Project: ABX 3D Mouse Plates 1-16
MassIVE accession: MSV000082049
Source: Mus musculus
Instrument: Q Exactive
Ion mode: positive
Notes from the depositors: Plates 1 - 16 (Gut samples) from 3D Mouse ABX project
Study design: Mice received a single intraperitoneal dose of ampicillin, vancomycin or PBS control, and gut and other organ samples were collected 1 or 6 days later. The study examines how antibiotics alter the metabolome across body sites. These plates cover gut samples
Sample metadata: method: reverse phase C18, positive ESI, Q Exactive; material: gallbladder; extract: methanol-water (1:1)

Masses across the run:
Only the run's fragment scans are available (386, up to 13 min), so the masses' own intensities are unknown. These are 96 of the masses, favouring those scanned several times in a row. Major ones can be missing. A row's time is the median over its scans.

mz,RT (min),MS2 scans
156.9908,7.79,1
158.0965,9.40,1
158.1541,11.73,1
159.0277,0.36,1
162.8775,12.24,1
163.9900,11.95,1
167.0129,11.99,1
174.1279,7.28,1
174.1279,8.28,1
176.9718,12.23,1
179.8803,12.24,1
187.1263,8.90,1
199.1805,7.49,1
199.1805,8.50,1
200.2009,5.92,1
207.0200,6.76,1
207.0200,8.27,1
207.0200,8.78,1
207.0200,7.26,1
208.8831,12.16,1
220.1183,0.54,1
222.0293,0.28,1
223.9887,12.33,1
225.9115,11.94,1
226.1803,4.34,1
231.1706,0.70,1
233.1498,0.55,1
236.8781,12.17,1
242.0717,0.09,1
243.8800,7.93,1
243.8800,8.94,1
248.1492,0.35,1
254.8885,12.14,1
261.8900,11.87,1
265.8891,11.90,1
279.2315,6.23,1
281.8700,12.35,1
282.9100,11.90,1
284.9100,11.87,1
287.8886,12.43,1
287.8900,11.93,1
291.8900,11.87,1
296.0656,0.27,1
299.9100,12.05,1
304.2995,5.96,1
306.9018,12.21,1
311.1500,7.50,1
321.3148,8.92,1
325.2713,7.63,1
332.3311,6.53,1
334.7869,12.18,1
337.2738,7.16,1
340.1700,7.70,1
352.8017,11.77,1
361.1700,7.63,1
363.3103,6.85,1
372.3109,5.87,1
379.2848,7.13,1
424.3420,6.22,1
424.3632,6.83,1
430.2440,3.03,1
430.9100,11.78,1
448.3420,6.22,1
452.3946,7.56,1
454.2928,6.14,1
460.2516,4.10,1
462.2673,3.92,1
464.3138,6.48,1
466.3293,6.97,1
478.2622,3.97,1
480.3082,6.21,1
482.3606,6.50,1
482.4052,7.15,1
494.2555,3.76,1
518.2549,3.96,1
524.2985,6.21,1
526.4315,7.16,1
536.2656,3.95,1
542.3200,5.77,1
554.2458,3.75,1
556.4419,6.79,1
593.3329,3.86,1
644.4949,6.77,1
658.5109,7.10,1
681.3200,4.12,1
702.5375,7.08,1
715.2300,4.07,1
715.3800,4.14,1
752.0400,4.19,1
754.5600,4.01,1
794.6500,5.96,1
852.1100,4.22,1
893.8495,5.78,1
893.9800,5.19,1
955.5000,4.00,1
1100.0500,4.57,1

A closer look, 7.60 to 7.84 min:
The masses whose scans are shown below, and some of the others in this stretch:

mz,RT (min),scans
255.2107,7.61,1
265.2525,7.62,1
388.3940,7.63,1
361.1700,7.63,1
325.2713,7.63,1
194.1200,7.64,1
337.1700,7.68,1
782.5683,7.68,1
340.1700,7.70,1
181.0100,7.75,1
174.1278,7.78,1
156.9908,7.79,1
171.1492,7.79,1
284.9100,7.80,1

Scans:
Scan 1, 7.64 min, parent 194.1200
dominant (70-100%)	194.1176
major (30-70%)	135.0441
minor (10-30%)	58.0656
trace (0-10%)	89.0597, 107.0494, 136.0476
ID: C11H16NO2+; most likely C11H15NO2 as [M+H]+. No structure assigned.
Structure candidates for C11H15NO2 [M+H]+, most likely first: 0.20 Butyl 4-aminobenzoate, CCCCOC(=O)c1ccc(N)cc1 | 0.04 pentyl pyridine-4-carboxylate, CCCCCOC(=O)c1ccncc1 | 0.76 something else
Peaks: 58.0656: C3H8N+ (loss of C8H8O2) | 107.0494: C7H7O+ (loss of C4H9NO) | 135.0441: C8H7O2+ (loss of C3H9N) | 194.1176: precursor

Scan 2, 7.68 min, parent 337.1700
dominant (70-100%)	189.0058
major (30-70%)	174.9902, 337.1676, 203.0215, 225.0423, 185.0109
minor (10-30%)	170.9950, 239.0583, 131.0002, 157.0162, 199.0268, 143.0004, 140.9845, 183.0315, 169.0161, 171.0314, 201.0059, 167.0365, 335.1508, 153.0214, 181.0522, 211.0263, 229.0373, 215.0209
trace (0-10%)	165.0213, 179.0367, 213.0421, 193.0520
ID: Likely nickel adduct ion: NiC15H35O2S+.

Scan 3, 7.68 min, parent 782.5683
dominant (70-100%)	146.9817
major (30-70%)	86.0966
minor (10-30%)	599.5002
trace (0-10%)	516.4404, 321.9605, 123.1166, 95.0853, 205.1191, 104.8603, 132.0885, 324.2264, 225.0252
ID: Ion formula C42H82NNaO8P+; adduct and structure open. Class: Glycerophospholipids. A better scan would help confirm this.
Peaks: 86.0966: C5H12N+ | 95.0853: C7H11+ | 123.1166: C9H15+ | 146.9817: C2H5NaO4P+ | 205.1191: C11H18NaO2+ | 599.5002: C37H68NaO4+ (loss of C5H14NO4P)

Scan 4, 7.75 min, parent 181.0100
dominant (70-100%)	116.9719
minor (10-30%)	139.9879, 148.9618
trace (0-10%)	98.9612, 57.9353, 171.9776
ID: Likely inorganic or metal-containing ion.

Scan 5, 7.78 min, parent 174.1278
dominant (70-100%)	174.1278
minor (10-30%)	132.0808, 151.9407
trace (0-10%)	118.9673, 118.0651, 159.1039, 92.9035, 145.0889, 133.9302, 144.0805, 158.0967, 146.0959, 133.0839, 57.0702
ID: [M+H]+ of C12H15N, probably 2,2,4-Trimethyl-1,2-dihydroquinoline, CC1=CC(C)(C)Nc2ccccc21.
Structure candidates for C12H15N [M+H]+, most likely first: 0.80 2,2,4-Trimethyl-1,2-dihydroquinoline, CC1=CC(C)(C)Nc2ccccc21 | 0.20 something else
Peaks: 57.0702: C4H9+ (loss of C8H7N) | 118.0651: C8H8N+ (loss of C4H8) | 132.0808: C9H10N+ (loss of C3H6) | 144.0805: C10H10N+ (loss of C2H6) | 145.0889: C10H11N+• | 146.0959: C10H12N+ (loss of C2H4) | 158.0967: C11H12N+ (loss of CH4) | 159.1039: C11H13N+• | 174.1278: precursor

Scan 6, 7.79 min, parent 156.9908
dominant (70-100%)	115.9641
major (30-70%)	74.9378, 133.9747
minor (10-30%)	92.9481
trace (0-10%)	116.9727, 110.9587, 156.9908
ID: Likely inorganic or metal-containing ion.

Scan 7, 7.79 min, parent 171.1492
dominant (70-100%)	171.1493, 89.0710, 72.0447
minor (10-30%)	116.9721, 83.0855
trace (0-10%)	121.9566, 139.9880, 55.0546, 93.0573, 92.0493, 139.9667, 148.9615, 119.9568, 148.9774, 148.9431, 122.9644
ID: [M+H]+ of C9H18N2O; best candidate, uncertain: 3-Cyclohexyl-1,1-dimethylurea, CN(C)C(=O)NC1CCCCC1.
Structure candidates for C9H18N2O [M+H]+, most likely first: 0.58 3-Cyclohexyl-1,1-dimethylurea, CN(C)C(=O)NC1CCCCC1 | 0.42 something else
Peaks: 55.0546: C4H7+ (loss of C5H12N2O) | 72.0447: C3H6NO+ (loss of C6H13N) | 83.0855: C6H11+ (loss of C3H8N2O) | 89.0710: C3H9N2O+ (loss of C6H10) | 171.1493: precursor

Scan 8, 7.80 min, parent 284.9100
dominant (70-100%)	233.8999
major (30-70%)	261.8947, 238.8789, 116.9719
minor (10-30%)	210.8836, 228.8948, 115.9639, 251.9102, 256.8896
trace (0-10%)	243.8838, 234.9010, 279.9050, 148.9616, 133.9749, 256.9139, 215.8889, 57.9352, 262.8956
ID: Likely inorganic or metal-containing ion.

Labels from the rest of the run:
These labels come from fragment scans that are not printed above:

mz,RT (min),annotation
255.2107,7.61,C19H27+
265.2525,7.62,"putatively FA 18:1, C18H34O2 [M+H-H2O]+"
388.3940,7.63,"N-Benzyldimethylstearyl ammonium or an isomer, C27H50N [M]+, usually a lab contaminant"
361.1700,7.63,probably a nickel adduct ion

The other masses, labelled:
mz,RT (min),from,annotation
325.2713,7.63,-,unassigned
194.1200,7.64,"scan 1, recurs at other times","probably C11H15NO2 [M+H]+ (perhaps background, or a peak's tail)"
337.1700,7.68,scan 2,probably a nickel adduct ion
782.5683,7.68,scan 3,probably C42H82NNaO8P+
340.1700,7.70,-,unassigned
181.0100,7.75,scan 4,probably an inorganic or metal-containing ion
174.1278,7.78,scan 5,"likely 2,2,4-Trimethyl-1,2-dihydroquinoline, C12H15N [M+H]+, usually a lab contaminant"
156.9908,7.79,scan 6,probably an inorganic or metal-containing ion
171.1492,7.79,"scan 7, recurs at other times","tentatively 3-Cyclohexyl-1,1-dimethylurea, C9H18N2O [M+H]+ (perhaps background, or a peak's tail)"
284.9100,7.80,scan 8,probably an inorganic or metal-containing ion